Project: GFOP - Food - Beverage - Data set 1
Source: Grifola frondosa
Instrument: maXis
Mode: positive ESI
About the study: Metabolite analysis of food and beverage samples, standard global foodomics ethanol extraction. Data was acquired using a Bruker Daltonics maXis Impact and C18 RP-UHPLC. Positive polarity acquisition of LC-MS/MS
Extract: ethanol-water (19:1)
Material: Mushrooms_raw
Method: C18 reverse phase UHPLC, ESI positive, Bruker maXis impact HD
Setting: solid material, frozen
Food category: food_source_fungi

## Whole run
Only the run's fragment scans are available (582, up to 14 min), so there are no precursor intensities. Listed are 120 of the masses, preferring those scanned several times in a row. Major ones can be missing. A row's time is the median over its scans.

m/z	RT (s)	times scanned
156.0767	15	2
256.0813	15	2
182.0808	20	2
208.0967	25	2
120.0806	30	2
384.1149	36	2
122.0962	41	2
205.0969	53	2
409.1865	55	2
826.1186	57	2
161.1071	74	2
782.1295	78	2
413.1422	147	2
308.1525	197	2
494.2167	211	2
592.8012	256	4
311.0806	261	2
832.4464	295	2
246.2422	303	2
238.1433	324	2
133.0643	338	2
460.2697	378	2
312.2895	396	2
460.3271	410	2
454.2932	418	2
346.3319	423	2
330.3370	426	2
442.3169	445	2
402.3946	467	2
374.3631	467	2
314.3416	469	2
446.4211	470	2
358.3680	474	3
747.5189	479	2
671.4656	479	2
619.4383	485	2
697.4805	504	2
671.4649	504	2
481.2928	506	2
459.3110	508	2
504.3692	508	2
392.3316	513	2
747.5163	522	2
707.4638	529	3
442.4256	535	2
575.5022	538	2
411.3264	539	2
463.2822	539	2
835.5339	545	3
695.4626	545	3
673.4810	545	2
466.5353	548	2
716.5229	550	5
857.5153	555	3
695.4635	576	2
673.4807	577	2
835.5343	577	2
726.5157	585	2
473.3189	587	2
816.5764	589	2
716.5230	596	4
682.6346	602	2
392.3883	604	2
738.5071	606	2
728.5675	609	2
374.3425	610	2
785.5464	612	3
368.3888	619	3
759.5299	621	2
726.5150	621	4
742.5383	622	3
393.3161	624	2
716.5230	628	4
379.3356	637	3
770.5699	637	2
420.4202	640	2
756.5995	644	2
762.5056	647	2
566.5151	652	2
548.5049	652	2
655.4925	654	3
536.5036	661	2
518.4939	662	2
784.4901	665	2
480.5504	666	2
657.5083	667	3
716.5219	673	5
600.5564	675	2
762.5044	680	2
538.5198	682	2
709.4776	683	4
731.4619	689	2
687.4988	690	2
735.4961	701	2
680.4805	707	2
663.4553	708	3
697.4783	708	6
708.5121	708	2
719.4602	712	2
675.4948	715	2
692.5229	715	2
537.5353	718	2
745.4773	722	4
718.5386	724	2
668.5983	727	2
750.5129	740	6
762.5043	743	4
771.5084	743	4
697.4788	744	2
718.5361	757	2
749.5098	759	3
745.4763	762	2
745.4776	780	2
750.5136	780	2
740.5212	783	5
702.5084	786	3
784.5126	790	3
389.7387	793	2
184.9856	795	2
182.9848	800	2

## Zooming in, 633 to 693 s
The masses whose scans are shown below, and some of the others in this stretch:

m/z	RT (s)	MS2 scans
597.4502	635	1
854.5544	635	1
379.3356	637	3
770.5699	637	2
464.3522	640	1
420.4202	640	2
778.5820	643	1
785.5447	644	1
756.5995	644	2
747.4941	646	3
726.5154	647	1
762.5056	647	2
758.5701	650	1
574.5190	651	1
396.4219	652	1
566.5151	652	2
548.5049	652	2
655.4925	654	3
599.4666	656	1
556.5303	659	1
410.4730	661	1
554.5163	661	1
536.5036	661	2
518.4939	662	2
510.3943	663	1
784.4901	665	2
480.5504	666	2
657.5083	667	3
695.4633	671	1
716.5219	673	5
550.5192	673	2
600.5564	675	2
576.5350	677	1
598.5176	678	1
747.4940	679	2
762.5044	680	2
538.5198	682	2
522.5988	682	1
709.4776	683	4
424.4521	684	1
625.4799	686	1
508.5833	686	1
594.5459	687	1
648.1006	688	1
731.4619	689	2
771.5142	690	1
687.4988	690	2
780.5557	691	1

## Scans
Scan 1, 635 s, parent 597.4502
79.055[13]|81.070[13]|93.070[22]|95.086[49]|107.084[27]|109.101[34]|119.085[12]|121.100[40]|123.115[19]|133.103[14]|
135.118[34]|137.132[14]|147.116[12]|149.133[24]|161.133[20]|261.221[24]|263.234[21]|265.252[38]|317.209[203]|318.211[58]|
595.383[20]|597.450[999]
Ion formula probably C36H62NaO5+. Estimated probability 0.51.
Possible structures for C36H62O5 [M+Na]+ (probability): 17% CCCCCC=CCC=CCCCCCCCC(=O)OOOC(=O)CCCCCCCC=CCC=CCCCCC | 5% CCC=CCC=CCC(O)CCCCCCCCC(=O)OC(CC=CCC=CCC)CCCCCCCCC(=O)O | 78% none of these
Peak assignments: 597.450 C36H62NaO5+ (precursor) | 263.234 C16H32NaO+ | 261.221 C18H29O+ | 161.133 C12H17+ | 149.133 C11H17+ | 137.132 C10H17+ | 119.085 C9H11+ | 109.101 C8H13+ | 95.086 C7H11+ | 93.070 C7H9+ | 81.070 C6H9+ | 79.055 C6H7+

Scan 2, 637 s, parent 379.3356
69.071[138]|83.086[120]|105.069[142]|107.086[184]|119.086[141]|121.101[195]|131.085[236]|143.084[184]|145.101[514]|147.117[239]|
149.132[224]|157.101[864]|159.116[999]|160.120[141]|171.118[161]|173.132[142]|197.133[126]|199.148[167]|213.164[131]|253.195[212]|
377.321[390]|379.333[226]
Likely formula C28H46O2 ([M+H-2H2O]+, ion C28H43+). Estimated probability 0.76. Class: Steroids and steroid derivatives.
Peak assignments: 379.333 C28H43+ (precursor) | 253.195 C19H25+ loss of C9H18 | 213.164 C16H21+ loss of C12H22 | 199.148 C15H19+ loss of C13H24 | 197.133 C15H17+ loss of C13H26 | 173.132 C13H17+ | 159.116 C12H15+ | 157.101 C12H13+ | 149.132 C11H17+ | 147.117 C11H15+ | 145.101 C11H13+ | 143.084 C11H11+ | 131.085 C10H11+ | 121.101 C9H13+ | 119.086 C9H11+ | 107.086 C8H11+ | 105.069 C8H9+ | 83.086 C6H11+

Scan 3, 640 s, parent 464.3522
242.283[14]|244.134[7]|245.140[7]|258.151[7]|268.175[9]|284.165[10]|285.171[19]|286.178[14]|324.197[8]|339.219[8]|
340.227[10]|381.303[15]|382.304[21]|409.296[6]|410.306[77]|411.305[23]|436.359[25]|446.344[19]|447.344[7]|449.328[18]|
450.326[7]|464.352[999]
Precursor ion composition C31H46NO2+; no structure assigned.
Peak assignments: 464.352 C31H46NO2+ (precursor) | 449.328 C30H43NO2+• | 446.344 C31H44NO+ loss of H2O | 436.359 C30H46NO+ loss of CO | 411.305 C31H39+ loss of 2 H2O + NH3 | 410.306 C27H40NO2+ loss of C4H6 | 381.303 C26H39NO+• | 340.227 C22H30NO2+ loss of C9H16 | 339.219 C22H29NO2+• | 324.197 C21H26NO2+ loss of C10H20 | 285.171 C18H23NO2+• | 284.165 C18H22NO2+ loss of C13H24 | 244.134 C15H18NO2+ | 242.283 C16H36N+

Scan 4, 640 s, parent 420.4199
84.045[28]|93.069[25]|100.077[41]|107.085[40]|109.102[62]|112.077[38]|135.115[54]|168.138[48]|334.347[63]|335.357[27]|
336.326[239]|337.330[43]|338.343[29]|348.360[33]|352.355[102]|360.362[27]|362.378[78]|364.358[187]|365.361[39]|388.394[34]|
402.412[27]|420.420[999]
Ion C28H54NO+; neutral C28H53NO, RDBE 3; structure open.
Peak assignments: 420.420 C28H54NO+ (precursor) | 402.412 C28H52N+ loss of H2O | 388.394 C27H50N+ loss of CH4O | 364.358 C24H46NO+ loss of C4H8 | 362.378 C25H48N+ loss of C3H6O | 360.362 C25H46N+ loss of C3H8O | 352.355 C23H46NO+ loss of C5H8 | 348.360 C24H46N+ loss of C4H8O | 338.343 C22H44NO+ loss of C6H10 | 336.326 C22H42NO+ loss of C6H12 | 334.347 C23H44N+ loss of C5H10O | 168.138 C10H18NO+ | 109.102 C8H13+ | 107.085 C8H11+ | 100.077 C5H10NO+ | 93.069 C7H9+ | 84.045 C4H6NO+

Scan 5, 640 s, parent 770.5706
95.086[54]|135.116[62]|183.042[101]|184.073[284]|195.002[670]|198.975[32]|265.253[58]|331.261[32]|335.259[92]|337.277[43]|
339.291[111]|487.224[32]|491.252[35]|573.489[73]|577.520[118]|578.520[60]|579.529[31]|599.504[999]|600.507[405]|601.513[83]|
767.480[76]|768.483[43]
Ion formula probably C43H81NO8P+.
Peak assignments: 599.504 C39H67O4+ | 577.520 C37H69O4+ loss of C6H12NO4P | 573.489 C37H65O4+ loss of C6H16NO4P | 339.291 C21H39O3+ | 335.259 C21H35O3+ | 265.253 C18H33O+ | 184.073 C5H15NO4P+ | 183.042 C5H12O5P+ | 135.116 C10H15+ | 95.086 C7H11+

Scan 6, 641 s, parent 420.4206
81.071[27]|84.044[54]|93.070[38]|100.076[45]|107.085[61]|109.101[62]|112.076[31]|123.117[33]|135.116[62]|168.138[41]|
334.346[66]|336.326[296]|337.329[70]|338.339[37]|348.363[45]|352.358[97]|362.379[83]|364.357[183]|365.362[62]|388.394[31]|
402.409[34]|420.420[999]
Formula only (level 4): C28H53NO, [M+H]+.
Peak assignments: 420.420 C28H54NO+ (precursor) | 402.409 C28H52N+ loss of H2O | 388.394 C27H50N+ loss of CH4O | 364.357 C24H46NO+ loss of C4H8 | 362.379 C25H48N+ loss of C3H6O | 352.358 C23H46NO+ loss of C5H8 | 348.363 C24H46N+ loss of C4H8O | 336.326 C22H42NO+ loss of C6H12 | 334.346 C23H44N+ loss of C5H10O | 168.138 C10H18NO+ | 135.116 C10H15+ | 123.117 C9H15+ | 112.076 C6H10NO+ | 109.101 C8H13+ | 107.085 C8H11+ | 100.076 C5H10NO+ | 93.070 C7H9+ | 84.044 C4H6NO+ | 81.071 C6H9+

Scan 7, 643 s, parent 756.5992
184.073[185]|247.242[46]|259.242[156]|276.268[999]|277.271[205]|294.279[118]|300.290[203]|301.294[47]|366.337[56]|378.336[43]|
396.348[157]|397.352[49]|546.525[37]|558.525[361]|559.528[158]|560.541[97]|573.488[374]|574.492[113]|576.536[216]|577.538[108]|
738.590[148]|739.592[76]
Likely formula C43H81NO9 ([M+H]+, ion C43H82NO9+). Estimated probability 0.92. Class: Sphingolipids.
Peak assignments: 738.590 C43H80NO8+ loss of H2O | 576.536 C37H70NO3+ loss of C6H12O6 | 560.541 C37H70NO2+ loss of C6H12O7 | 558.525 C37H68NO2+ loss of C6H14O7 | 396.348 C24H46NO3+ | 378.336 C24H44NO2+ | 366.337 C23H44NO2+ | 300.290 C18H38NO2+ | 294.279 C19H36NO+ | 276.268 C19H34N+ | 259.242 C19H31+ | 247.242 C18H31+

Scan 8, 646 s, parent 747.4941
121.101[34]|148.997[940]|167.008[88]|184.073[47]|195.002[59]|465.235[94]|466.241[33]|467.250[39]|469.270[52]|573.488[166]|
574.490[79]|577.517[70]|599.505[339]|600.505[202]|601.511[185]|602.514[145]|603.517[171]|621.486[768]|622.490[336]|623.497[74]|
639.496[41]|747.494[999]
Likely formula C41H73O8P ([M+Na]+, ion C41H73NaO8P+). Estimated probability 0.94.
Peak assignments: 599.505 C39H67O4+ loss of C2H6NaO4P | 465.235 C23H39NaO6P+ | 195.002 C3H9NaO6P+ | 167.008 C2H9NaO5P+ | 148.997 C2H7NaO4P+

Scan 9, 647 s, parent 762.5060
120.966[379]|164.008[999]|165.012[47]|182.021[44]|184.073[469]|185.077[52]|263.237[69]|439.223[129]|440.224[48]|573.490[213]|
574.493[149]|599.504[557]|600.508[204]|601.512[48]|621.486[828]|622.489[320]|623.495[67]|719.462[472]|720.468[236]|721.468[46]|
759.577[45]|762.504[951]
Composition C41H74NNaO8P+; not identified further. Estimated probability 0.95.
Peak assignments: 762.504 C41H74NNaO8P+ (precursor) | 720.468 C39H70NaO8P+• | 719.462 C39H69NaO8P+ loss of C2H5N | 573.490 C37H65O4+ loss of C4H9NNaO4P | 263.237 C18H31O+ | 164.008 C2H8NNaO4P+

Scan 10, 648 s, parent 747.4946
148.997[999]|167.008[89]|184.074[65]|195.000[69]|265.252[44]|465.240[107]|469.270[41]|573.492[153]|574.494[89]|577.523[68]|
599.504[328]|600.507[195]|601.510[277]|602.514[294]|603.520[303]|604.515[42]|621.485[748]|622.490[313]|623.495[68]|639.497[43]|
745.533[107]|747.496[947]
Likely formula C41H73O8P ([M+Na]+, ion C41H73NaO8P+). Estimated probability 0.93. Class: Glycerophospholipids.
Peak assignments: 747.496 C41H73NaO8P+ (precursor) | 265.252 C18H33O+ | 167.008 C2H9NaO5P+ | 148.997 C2H7NaO4P+

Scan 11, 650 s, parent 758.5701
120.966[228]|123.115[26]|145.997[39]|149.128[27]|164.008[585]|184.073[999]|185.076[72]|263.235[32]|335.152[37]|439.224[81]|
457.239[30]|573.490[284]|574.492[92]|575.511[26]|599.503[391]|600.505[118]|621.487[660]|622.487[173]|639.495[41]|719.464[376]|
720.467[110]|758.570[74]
Lipid: PC 34:2 (C42H80NO8P, [M+H]+). Sum composition; the individual chains are not resolved.
Peak assignments: 758.570 C42H81NO8P+ (precursor) | 599.503 C39H67O4+ | 573.490 C37H65O4+ | 184.073 C5H15NO4P+

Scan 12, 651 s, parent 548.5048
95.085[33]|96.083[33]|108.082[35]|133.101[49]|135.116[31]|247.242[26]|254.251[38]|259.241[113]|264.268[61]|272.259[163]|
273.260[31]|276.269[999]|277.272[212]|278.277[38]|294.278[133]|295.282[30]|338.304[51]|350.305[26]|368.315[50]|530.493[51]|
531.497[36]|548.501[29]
Composition C35H66NO3+; not identified further. Estimated probability 0.99.
Peak assignments: 548.501 C35H66NO3+ (precursor) | 530.493 C35H64NO2+ loss of H2O | 368.315 C22H42NO3+ loss of C13H24 | 338.304 C21H40NO2+ | 294.278 C19H36NO+ | 276.269 C19H34N+ | 272.259 C16H34NO2+ | 264.268 C18H34N+ | 259.241 C19H31+ | 133.101 C10H13+

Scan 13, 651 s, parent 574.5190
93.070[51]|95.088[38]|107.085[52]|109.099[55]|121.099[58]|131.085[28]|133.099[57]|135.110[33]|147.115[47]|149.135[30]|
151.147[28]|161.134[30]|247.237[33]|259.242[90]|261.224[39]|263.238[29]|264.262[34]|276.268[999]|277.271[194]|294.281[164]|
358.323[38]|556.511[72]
Likely the lipid Cer 37:4;O2 (C37H67NO3, [M+H]+). Estimated probability 0.90.
Peak assignments: 556.511 C37H66NO2+ loss of H2O | 276.268 C19H34N+ | 259.242 C19H31+ | 107.085 C8H11+ | 93.070 C7H9+

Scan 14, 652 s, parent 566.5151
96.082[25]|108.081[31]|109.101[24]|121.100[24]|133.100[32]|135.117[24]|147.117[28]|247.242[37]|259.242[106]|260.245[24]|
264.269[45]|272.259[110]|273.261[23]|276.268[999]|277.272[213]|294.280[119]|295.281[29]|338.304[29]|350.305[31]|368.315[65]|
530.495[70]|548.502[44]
Likely the lipid Cer 35:2;O3 (C35H67NO4, [M+H]+). Estimated probability 0.81.
Peak assignments: 548.502 C35H66NO3+ loss of H2O | 530.495 C35H64NO2+ loss of 2 H2O | 368.315 C22H42NO3+ loss of C13H26O | 294.280 C19H36NO+ | 276.268 C19H34N+ | 272.259 C16H34NO2+ | 264.269 C18H34N+ | 259.242 C19H31+

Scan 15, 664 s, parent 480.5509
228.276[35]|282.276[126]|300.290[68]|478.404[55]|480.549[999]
Ion formula probably C33H70N+.

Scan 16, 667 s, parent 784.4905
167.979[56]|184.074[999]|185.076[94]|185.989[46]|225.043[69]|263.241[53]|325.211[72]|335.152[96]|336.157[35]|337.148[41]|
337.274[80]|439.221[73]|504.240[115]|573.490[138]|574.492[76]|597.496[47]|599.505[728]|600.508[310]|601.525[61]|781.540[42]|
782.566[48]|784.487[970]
Level 4: C45H71NO8P+.
Peak assignments: 784.487 C45H71NO8P+ (precursor) | 599.505 C39H67O4+ loss of C6H4NO4P | 337.274 C21H37O3+ | 184.074 C5H15NO4P+

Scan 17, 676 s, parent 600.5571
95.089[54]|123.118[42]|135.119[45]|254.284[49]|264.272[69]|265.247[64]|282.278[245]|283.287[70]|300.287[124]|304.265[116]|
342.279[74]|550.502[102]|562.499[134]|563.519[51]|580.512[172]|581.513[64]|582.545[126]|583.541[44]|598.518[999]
Ion formula probably C36H74NO5+. Much of the strong signal is not assigned to this ion.

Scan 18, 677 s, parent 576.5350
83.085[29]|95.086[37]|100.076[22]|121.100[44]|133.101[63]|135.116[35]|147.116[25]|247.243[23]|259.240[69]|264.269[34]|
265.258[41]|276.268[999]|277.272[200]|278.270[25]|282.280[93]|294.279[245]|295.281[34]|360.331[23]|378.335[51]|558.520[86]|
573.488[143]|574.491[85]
Lipid Cer 37:3;O2 (C37H69NO3, [M+H]+); chains and positions are not fixed. Estimated probability 0.98.
Peak assignments: 378.335 C24H44NO2+ loss of C13H26O | 294.279 C19H36NO+ | 282.280 C18H36NO+ | 276.268 C19H34N+ | 133.101 C10H13+

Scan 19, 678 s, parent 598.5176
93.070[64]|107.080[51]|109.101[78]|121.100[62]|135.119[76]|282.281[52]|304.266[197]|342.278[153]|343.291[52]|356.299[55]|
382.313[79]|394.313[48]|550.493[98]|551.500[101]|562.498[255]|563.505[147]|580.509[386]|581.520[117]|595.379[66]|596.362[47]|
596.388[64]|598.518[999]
Comes out with scan 18, and together they fit one molecule, C37H69NO3, as [M+H]+ there and [M+Na]+ here. Lipid Cer 37:3;O2 (C37H69NO3, [M+Na]+); chains and positions are not fixed. Another ion of the same compound would help confirm this. Estimated probability 0.91.
Peak assignments: 598.518 C37H69NNaO3+ (precursor) | 580.509 C37H67NNaO2+ loss of H2O | 551.500 C36H66NNaO+• | 550.493 C36H65NNaO+ loss of CH4O2 | 342.278 C21H37NNaO+ | 121.100 C9H13+ | 109.101 C8H13+ | 93.070 C7H9+

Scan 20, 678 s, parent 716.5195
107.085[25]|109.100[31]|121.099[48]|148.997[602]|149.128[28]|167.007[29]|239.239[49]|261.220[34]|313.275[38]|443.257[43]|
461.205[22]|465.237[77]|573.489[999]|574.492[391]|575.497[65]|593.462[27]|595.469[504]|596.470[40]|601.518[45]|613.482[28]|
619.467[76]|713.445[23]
Tentatively CCC=CCC=CCC=CCCCCCCCC(=O)OC(COC(=O)CCCCCCCCCCCCCCC)COP(=O)(O)OCC or a related isomer (C39H71O8P, [M+NH4]+). Estimated probability 0.66.
Peak assignments: 619.467 C34H68O7P+ loss of C5H7NO | 595.469 C32H68O7P+ loss of C7H7NO | 573.489 C37H65O4+ | 443.257 C23H40O6P+

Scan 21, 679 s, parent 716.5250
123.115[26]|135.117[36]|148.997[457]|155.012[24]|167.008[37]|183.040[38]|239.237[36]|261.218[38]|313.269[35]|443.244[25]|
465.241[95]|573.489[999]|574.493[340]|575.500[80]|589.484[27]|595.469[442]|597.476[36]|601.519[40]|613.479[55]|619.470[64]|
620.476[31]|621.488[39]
Ion formula probably C39H75NO8P+. Estimated probability 0.76.
Peak assignments: 619.470 C34H68O7P+ loss of C5H7NO | 595.469 C32H68O7P+ loss of C7H7NO | 575.500 C37H67O4+ loss of C2H8NO4P | 573.489 C37H65O4+

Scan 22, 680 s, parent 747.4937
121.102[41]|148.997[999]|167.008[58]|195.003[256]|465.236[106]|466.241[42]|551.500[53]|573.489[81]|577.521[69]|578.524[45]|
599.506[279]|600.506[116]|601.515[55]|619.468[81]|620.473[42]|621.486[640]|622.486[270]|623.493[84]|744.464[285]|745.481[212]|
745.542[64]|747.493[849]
Likely formula C41H73O8P ([M+Na]+, ion C41H73NaO8P+). Estimated probability 0.94.
Peak assignments: 747.493 C41H73NaO8P+ (precursor) | 599.506 C39H67O4+ loss of C2H6NaO4P | 577.521 C37H69O4+ loss of C4H4NaO4P | 573.489 C37H65O4+ loss of C4H8NaO4P | 465.236 C23H39NaO6P+ | 195.003 C3H9NaO6P+ | 167.008 C2H9NaO5P+ | 148.997 C2H7NaO4P+ | 121.102 C9H13+

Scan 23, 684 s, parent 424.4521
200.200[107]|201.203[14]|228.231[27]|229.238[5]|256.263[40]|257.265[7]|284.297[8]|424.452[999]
Likely formula C28H57NO ([M+H]+, ion C28H58NO+). Estimated probability 0.97.
Possible structures for C28H57NO [M+H]+ (probability): 46% N-hexadecyldodecanamide, CCCCCCCCCCCCCCCCNC(=O)CCCCCCCCCCC | 14% N-dodecylhexadecanamide, CCCCCCCCCCCCCCCC(=O)NCCCCCCCCCCCC | 7% N-octadecyldecanamide, CCCCCCCCCCCCCCCCCCNC(=O)CCCCCCCCC | 4% N-octylicosanamide, CCCCCCCCCCCCCCCCCCCC(=O)NCCCCCCCC | 3% N-tetradecyltetradecanamide, CCCCCCCCCCCCCCNC(=O)CCCCCCCCCCCCC | 26% none of these
Peak assignments: 424.452 C28H58NO+ (precursor) | 284.297 C18H38NO+ loss of C10H20 | 256.263 C16H34NO+ loss of C12H24 | 228.231 C14H30NO+ loss of C14H28 | 200.200 C12H26NO+

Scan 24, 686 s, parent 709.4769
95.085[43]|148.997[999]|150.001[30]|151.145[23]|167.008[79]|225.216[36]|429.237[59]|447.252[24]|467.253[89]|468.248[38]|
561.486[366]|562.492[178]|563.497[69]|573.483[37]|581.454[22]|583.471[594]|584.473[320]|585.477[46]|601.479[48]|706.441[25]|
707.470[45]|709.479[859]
[M+Na]+ of C38H71O8P; probably CCCCCC=CCC=CCCCCCCCC(=O)OC(COC(=O)CCCCCCCCCCCCCC)COP(=O)(O)OCC or a near isomer. Another ion of the same compound would help confirm this. Estimated probability 0.71.
Peak assignments: 709.479 C38H71NaO8P+ (precursor) | 467.253 C23H41NaO6P+ | 429.237 C20H39NaO6P+ | 167.008 C2H9NaO5P+ | 148.997 C2H7NaO4P+ | 95.085 C7H11+

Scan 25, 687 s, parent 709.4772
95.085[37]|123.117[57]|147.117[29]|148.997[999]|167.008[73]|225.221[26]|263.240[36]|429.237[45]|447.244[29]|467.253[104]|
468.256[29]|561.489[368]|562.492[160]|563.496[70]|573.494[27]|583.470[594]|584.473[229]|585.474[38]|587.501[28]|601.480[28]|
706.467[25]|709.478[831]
[M+Na]+ of C38H71O8P; probably CCCCCC=CCC=CCCCCCCCC(=O)OC(COC(=O)CCCCCCCCCCCCCC)COP(=O)(O)OCC or a near isomer. Another ion of the same compound would help confirm this. Estimated probability 0.72.
Peak assignments: 709.478 C38H71NaO8P+ (precursor) | 561.489 C36H65O4+ loss of C2H6NaO4P | 467.253 C23H41NaO6P+ | 167.008 C2H9NaO5P+ | 148.997 C2H7NaO4P+ | 123.117 C9H15+

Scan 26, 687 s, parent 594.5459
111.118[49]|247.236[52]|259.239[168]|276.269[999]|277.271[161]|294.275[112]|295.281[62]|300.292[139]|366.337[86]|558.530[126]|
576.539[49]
Composition C37H72NO4+; not identified further. This scan alone may not settle the call. Estimated probability 0.92.
Peak assignments: 366.337 C23H44NO2+ | 276.269 C19H34N+ | 111.118 C8H15+

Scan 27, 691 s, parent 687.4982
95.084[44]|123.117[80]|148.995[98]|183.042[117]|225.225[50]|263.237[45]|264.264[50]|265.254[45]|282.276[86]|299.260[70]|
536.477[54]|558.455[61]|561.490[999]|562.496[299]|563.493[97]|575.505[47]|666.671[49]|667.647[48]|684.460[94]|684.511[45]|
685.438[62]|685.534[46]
Likely formula C38H71O8P ([M+H]+, ion C38H72O8P+). Estimated probability 0.94.
Peak assignments: 575.505 C37H67O4+ loss of CH5O4P | 561.490 C36H65O4+ loss of C2H7O4P | 265.254 C18H33O+ | 263.237 C18H31O+ | 183.042 C5H12O5P+ | 123.117 C9H15+

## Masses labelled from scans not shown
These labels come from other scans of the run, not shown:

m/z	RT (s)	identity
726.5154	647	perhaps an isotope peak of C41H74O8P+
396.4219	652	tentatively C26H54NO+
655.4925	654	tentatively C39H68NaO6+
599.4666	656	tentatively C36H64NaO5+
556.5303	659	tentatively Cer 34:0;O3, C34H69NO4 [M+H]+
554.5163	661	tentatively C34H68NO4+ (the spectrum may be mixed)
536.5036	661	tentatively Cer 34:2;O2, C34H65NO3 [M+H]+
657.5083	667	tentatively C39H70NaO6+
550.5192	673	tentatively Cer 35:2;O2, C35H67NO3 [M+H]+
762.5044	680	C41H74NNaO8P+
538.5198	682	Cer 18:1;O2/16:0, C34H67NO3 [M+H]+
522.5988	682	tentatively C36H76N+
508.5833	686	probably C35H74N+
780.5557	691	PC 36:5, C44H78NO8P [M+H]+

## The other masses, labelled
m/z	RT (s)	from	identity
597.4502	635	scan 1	tentatively C36H62NaO5+
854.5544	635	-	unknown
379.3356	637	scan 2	probably C28H46O2 [M+H-2H2O]+
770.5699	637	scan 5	tentatively C43H81NO8P+
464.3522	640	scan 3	C31H46NO2+
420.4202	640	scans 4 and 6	probably C28H53NO [M+H]+
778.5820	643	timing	probably [M+Na]+ of the molecule that gives 756.5995 (C43H81NO9)
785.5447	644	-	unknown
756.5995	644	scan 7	probably C43H81NO9 [M+H]+
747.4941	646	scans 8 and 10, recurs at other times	probably C41H73O8P [M+Na]+ (perhaps background, or a peak's tail)
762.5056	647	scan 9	C41H74NNaO8P+
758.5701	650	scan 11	PC 34:2, C42H80NO8P [M+H]+
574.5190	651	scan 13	likely Cer 37:4;O2, C37H67NO3 [M+H]+
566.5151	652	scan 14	likely Cer 35:2;O3, C35H67NO4 [M+H]+
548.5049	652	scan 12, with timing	probably [M+H-H2O]+ of the molecule that gives 566.5151 (likely Cer 35:2;O3)
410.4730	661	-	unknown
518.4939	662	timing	probably [M+H-H2O]+ of the molecule that gives 536.5036 (tentatively Cer 34:2;O2)
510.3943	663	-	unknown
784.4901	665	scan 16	C45H71NO8P+
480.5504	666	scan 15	tentatively C33H70N+
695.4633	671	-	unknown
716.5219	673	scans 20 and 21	tentatively CCC=CCC=CCC=CCCCCCCCC(=O)OC(COC(=O)CCCCCCCCCCCCCCC)COP(=O)(O)OCC or an isomer, C39H71O8P [M+NH4]+
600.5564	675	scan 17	tentatively C36H74NO5+ (the spectrum may be mixed)
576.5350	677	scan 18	Cer 37:3;O2, C37H69NO3 [M+H]+
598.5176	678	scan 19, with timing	probably [M+Na]+ of the molecule that gives 576.5350 (Cer 37:3;O2)
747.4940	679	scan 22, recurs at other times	probably C41H73O8P [M+Na]+ (perhaps background, or a peak's tail)
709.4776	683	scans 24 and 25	likely CCCCCC=CCC=CCCCCCCCC(=O)OC(COC(=O)CCCCCCCCCCCCCC)COP(=O)(O)OCC or an isomer, C38H71O8P [M+Na]+
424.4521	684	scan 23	probably C28H57NO [M+H]+
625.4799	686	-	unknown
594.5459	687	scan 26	probably C37H72NO4+
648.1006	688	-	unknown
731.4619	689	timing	probably [M+2Na-H]+ of the molecule that gives 687.4988 (C38H71O8P)
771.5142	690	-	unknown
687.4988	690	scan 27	probably C38H71O8P [M+H]+

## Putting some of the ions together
- At 644 s, 2 masses probably come from one molecule, C43H81NO9: 756.5995 [M+H]+ and 778.5820 [M+Na]+.
- At 652 s, 2 masses probably come from one molecule, likely Cer 35:2;O3 (C35H67NO4): 566.5151 [M+H]+ and 548.5049 [M+H-H2O]+.
- At 661 s, 2 masses probably come from one molecule, tentatively Cer 34:2;O2 (C34H65NO3): 536.5036 [M+H]+ and 518.4939 [M+H-H2O]+.
- At 677 s, 2 masses probably come from one molecule, Cer 37:3;O2 (C37H69NO3): 576.5350 [M+H]+ and 598.5176 [M+Na]+.
- At 690 s, 2 masses probably come from one molecule, C38H71O8P: 687.4988 [M+H]+ and 731.4619 [M+2Na-H]+.